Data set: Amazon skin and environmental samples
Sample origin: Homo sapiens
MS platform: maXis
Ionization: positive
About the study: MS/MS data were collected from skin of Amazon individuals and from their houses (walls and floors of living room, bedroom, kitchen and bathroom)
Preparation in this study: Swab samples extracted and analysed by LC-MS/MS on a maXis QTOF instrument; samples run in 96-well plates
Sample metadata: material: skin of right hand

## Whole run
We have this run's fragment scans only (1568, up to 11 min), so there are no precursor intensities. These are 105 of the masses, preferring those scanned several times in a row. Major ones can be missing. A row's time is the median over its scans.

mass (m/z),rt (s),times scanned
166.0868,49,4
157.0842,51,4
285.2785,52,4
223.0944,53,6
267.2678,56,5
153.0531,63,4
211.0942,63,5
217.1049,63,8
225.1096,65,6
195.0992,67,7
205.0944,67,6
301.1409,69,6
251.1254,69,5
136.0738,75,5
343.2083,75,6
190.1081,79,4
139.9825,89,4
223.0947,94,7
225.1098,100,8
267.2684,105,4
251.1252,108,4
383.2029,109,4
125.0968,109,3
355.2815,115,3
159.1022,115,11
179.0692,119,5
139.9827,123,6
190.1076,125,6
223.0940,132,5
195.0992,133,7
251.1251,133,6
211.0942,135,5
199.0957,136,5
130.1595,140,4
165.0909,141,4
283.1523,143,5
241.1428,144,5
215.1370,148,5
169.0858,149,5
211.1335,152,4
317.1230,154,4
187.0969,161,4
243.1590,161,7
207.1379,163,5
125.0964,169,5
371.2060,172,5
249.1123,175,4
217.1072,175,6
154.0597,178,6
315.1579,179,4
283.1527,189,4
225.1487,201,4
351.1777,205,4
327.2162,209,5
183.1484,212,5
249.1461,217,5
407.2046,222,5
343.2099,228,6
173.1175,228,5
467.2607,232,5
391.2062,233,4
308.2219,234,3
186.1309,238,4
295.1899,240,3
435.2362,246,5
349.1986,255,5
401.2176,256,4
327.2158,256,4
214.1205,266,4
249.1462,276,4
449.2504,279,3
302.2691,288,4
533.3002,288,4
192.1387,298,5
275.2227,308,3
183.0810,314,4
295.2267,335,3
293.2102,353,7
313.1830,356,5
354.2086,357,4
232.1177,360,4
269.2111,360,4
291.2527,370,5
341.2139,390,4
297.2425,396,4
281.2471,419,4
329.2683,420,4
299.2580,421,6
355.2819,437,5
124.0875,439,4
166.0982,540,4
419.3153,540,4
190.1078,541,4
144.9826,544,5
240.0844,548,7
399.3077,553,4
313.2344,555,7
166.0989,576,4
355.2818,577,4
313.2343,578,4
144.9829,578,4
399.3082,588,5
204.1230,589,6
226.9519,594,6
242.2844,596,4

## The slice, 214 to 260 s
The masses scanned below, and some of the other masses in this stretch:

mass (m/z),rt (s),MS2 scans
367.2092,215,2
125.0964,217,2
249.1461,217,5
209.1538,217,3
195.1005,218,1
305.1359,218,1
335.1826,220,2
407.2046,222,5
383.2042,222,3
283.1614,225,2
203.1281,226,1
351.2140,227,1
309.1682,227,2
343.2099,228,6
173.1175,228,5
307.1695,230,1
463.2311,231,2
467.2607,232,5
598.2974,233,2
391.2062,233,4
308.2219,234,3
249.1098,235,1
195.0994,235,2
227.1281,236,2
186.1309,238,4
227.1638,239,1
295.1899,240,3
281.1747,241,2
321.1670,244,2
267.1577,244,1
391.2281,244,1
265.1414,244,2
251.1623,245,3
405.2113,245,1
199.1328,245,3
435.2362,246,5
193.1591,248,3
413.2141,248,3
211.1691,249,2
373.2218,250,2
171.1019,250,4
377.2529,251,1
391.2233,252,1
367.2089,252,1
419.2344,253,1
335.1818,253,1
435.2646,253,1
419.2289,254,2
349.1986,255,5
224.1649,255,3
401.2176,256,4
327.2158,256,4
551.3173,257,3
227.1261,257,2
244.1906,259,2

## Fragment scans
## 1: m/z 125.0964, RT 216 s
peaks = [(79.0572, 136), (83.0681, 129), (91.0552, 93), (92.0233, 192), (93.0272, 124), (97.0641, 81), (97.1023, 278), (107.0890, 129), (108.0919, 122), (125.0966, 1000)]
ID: Ion formula C8H13O+; adduct and structure open. A better scan would help confirm this.

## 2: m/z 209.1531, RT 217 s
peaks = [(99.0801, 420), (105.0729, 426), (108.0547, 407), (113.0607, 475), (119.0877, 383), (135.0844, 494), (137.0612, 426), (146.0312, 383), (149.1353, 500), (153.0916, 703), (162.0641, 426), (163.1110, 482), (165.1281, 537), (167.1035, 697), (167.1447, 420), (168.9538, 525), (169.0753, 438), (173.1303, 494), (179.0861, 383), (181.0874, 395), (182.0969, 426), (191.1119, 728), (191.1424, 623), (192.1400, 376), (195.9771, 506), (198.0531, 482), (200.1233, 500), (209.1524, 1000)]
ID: Ion formula probably C13H21O2+. Much of the strong signal is not assigned to this ion.

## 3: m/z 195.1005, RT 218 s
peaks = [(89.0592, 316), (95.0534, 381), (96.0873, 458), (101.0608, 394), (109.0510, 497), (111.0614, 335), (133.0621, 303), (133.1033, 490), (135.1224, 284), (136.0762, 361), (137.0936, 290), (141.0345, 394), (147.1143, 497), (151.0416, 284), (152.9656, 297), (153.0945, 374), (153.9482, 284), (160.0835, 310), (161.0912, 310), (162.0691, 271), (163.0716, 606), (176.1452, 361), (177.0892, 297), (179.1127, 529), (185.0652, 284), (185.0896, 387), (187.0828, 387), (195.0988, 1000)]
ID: Ion formula probably C9H16NaO3+. A better scan would help confirm this. Much of the strong signal is not assigned to this ion.

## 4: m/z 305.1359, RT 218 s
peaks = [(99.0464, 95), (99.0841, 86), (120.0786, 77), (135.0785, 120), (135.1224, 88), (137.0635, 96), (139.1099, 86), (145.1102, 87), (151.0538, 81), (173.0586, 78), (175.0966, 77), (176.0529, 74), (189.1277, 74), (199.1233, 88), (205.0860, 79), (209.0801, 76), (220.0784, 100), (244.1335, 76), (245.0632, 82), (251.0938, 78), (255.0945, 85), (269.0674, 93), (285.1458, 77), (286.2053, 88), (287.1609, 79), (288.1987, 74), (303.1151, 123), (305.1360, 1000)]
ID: Ion formula probably C15H22NaO5+.

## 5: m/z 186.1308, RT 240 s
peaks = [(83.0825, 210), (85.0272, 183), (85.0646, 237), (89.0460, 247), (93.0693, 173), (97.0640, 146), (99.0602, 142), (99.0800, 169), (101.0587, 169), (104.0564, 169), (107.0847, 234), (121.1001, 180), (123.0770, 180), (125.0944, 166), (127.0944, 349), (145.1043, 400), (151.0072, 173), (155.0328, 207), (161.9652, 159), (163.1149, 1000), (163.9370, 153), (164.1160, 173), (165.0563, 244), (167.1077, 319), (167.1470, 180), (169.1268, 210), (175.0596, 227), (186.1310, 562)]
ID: No annotation.

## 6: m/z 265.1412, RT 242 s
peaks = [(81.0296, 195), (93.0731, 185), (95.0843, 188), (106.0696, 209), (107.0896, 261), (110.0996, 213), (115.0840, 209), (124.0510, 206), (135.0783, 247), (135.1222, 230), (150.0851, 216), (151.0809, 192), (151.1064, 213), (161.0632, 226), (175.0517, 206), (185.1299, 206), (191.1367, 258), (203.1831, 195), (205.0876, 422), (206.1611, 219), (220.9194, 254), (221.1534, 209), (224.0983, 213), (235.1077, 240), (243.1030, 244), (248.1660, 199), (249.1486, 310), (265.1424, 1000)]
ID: Ion formula probably C13H22NaO4+. Another ion of the same compound would help confirm this. Much of the strong signal is not assigned to this ion.

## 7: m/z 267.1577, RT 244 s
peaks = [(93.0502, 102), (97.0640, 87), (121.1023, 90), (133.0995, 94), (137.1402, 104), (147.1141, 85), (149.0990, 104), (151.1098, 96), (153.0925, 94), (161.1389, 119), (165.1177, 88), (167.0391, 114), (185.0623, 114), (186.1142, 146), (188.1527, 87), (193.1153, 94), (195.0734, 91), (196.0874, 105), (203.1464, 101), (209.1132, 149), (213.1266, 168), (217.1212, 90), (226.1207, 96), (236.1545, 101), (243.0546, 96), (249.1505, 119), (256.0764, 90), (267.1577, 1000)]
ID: Ion formula probably C15H23O4+. A better scan would help confirm this.

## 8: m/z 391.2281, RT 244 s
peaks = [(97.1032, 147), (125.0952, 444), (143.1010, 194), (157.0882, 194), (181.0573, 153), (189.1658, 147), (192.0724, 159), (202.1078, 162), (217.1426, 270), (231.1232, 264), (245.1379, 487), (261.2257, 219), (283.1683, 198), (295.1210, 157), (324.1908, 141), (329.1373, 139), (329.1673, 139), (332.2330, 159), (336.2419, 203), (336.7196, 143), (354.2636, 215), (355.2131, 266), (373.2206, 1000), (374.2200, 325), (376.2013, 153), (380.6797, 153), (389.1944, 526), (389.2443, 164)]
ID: Ion formula probably C20H33F2O5+. A better scan would help confirm this.

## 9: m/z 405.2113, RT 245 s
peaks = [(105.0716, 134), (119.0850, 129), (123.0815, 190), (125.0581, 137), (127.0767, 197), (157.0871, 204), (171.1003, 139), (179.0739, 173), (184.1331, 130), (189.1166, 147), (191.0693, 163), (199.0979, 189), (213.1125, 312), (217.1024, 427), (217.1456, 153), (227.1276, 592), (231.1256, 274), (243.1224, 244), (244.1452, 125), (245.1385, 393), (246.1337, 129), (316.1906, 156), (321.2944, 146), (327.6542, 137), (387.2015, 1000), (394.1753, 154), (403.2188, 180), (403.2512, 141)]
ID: Ion formula C19H33O9+; adduct and structure open. A better scan would help confirm this.

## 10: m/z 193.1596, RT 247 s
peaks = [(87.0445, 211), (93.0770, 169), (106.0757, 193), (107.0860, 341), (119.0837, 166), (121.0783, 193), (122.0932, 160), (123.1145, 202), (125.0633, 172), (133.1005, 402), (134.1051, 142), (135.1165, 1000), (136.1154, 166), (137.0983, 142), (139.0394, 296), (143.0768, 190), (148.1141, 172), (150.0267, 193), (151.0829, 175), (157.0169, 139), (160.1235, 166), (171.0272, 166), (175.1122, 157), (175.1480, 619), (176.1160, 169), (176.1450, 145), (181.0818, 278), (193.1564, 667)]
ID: Precursor loses H2O to 175.1480. Formula candidates: C13H21O+ 0.69. Under C13H21O+: assigned product ions: 175.1480 C13H19+, 135.1165 C10H15+, 133.1005 C10H13+, 107.0860 C8H11+.

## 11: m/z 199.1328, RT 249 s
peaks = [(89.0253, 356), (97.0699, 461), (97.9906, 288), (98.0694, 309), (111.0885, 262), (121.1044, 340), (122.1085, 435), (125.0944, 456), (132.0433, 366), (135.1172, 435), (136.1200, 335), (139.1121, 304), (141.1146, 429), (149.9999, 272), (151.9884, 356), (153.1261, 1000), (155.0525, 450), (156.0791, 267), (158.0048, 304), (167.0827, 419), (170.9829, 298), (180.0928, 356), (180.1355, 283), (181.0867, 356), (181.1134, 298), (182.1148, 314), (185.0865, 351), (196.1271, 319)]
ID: Ion C11H19O3+, likely [M+H]+ of C11H18O3; structure open. Much of the strong signal is not assigned to this ion.

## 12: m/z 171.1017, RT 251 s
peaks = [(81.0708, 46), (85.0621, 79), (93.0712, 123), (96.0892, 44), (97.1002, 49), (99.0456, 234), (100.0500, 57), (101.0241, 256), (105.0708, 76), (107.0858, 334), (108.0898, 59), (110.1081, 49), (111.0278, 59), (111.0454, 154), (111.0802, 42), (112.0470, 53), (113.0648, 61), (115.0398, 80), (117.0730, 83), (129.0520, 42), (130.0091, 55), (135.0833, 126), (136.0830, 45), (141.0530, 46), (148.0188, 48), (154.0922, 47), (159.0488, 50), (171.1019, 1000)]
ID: Ion formula C9H15O3+; adduct and structure open. A better scan would help confirm this.

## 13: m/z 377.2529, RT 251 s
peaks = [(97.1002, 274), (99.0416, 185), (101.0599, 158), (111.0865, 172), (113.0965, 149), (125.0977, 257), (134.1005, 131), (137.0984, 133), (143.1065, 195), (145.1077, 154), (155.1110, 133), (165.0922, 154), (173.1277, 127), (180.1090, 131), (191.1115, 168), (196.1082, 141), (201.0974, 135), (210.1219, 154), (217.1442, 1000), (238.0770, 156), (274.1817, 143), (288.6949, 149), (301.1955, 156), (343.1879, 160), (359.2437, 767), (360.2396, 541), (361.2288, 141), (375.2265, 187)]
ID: Ion formula C19H37O7+; adduct and structure open. A better scan would help confirm this. Much of the strong signal is not assigned to this ion.

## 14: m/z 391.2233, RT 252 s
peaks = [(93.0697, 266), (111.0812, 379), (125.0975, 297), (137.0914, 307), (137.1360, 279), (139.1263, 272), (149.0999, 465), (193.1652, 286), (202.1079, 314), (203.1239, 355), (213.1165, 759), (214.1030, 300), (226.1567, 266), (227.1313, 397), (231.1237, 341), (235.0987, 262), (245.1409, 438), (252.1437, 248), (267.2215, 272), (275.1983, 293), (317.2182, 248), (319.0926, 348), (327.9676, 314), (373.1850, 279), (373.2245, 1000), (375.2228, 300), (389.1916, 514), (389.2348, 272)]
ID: Fragments with one fitting formula: 111.0812 C7H11O+, 93.0697 C7H9+.

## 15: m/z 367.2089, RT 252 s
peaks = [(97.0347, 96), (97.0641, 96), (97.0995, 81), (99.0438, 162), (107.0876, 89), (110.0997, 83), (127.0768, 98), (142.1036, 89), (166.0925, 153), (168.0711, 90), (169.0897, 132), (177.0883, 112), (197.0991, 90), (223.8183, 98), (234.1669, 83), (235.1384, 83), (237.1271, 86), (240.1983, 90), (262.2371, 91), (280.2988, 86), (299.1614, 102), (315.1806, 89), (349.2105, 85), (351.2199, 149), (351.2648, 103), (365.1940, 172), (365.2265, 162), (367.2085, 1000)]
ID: Ion formula probably C18H32NaO6+. A better scan would help confirm this.

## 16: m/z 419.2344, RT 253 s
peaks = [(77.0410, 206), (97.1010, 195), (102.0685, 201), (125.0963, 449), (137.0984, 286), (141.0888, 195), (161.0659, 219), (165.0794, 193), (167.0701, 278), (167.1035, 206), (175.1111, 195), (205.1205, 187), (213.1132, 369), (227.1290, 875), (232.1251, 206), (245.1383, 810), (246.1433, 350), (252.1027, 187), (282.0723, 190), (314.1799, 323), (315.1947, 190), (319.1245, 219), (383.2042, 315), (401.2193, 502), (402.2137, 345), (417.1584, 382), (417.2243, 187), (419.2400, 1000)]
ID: Fragments with one fitting formula: 97.1010 C7H13+.

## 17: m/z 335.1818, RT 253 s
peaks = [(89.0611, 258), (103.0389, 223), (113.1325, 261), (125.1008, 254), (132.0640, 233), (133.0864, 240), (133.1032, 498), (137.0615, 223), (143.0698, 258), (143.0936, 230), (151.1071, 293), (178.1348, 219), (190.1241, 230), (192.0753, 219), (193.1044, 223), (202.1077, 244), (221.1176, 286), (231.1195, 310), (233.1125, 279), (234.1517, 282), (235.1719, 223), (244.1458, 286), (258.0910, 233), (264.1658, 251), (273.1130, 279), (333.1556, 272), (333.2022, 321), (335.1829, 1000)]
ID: Ion formula probably C17H28NaO5+. A better scan would help confirm this.

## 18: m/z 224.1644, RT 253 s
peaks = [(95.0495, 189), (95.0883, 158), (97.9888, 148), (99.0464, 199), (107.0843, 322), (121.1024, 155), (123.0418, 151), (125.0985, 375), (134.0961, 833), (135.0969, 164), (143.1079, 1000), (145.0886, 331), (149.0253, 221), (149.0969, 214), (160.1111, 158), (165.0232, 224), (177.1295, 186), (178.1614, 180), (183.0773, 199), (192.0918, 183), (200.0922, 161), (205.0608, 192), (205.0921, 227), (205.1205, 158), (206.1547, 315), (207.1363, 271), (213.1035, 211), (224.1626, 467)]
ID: Ion formula C13H22NO2+; adduct and structure open.

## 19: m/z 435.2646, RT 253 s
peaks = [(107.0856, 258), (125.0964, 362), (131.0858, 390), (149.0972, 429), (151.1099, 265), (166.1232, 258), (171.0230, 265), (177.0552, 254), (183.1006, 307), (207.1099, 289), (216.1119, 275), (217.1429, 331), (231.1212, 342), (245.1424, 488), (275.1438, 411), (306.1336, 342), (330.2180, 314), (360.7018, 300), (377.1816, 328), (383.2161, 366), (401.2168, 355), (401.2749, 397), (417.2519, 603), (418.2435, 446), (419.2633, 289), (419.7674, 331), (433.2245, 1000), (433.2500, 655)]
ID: Precursor loses H2O to 417.2519, H2S to 401.2749. Fragments with one fitting formula: 166.1232 C10H16NO+, 131.0858 C10H11+, 125.0964 C8H13O+, 107.0856 C8H11+.

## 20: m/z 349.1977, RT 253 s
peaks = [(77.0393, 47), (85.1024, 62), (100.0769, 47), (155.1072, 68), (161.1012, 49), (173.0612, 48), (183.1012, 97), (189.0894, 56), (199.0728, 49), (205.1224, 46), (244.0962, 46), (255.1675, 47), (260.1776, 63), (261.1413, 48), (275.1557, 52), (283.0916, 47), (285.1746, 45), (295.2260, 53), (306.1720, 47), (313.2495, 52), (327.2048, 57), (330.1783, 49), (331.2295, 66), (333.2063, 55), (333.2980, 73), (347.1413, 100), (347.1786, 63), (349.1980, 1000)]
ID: Ion formula probably C18H30NaO5+. A better scan would help confirm this.

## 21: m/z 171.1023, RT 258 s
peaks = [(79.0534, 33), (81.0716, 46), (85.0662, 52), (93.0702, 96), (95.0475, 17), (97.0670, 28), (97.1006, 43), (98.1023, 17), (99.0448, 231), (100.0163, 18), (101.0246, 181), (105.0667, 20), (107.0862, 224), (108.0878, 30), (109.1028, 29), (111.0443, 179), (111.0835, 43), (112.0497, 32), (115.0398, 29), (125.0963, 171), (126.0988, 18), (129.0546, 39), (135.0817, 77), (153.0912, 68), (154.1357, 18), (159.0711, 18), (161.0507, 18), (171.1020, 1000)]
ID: Ion C9H15O3+, likely [M+H]+ of C9H14O3; structure open.
Peaks:
  79.0534: C6H7+ (C3H8O3 lost)
  93.0702: C7H9+ (C2H6O3 lost)
  97.1006: C7H13+ (C2H2O3 lost)
  99.0448: C5H7O2+ (C4H8O lost)
  107.0862: C8H11+ (CH2O2 + H2O lost)
  111.0443: C6H7O2+ (C3H8O lost)
  115.0398: C5H7O3+ (C4H8 lost)
  125.0963: C8H13O+ (CH2O2 lost)
  129.0546: C6H9O3+ (C3H6 lost)
  153.0912: C9H13O2+ (H2O lost)
  171.1020: C9H15O3+ (precursor)

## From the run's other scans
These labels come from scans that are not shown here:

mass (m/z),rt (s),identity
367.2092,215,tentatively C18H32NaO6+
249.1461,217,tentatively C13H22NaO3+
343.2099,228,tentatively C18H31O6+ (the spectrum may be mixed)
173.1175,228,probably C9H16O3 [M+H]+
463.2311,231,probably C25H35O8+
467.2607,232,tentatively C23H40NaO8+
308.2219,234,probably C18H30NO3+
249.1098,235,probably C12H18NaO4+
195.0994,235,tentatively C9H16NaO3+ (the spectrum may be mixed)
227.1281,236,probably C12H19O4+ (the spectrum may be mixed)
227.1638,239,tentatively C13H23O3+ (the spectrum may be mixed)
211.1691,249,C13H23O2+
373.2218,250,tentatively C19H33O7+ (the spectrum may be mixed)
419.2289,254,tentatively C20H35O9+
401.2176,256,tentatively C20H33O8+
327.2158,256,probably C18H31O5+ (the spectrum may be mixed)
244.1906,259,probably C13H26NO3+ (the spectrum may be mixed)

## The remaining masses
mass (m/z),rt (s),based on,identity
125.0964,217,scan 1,probably C8H13O+
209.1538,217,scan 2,tentatively C13H21O2+ (the spectrum may be mixed)
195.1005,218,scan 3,tentatively C9H16NaO3+ (the spectrum may be mixed)
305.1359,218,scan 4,tentatively C15H22NaO5+
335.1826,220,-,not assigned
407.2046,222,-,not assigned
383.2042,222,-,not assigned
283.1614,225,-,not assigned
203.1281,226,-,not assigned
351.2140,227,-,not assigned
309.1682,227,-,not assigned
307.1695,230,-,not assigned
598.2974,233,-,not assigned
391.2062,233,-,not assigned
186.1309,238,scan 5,not assigned
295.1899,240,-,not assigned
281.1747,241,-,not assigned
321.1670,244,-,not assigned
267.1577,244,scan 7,tentatively C15H23O4+
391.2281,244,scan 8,tentatively C20H33F2O5+
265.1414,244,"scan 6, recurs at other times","tentatively C13H22NaO4+ (the spectrum may be mixed) (perhaps background, or a peak's tail)"
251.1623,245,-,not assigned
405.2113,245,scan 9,probably C19H33O9+
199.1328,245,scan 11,probably C11H18O3 [M+H]+ (the spectrum may be mixed)
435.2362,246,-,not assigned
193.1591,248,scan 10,not assigned
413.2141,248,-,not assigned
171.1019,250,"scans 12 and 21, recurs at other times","probably C9H14O3 [M+H]+ (perhaps background, or a peak's tail)"
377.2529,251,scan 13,probably C19H37O7+ (the spectrum may be mixed)
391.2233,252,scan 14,not assigned
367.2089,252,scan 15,tentatively C18H32NaO6+
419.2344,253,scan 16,not assigned
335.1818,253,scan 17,tentatively C17H28NaO5+
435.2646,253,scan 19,not assigned
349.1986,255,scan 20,tentatively C18H30NaO5+
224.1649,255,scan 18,probably C13H22NO2+
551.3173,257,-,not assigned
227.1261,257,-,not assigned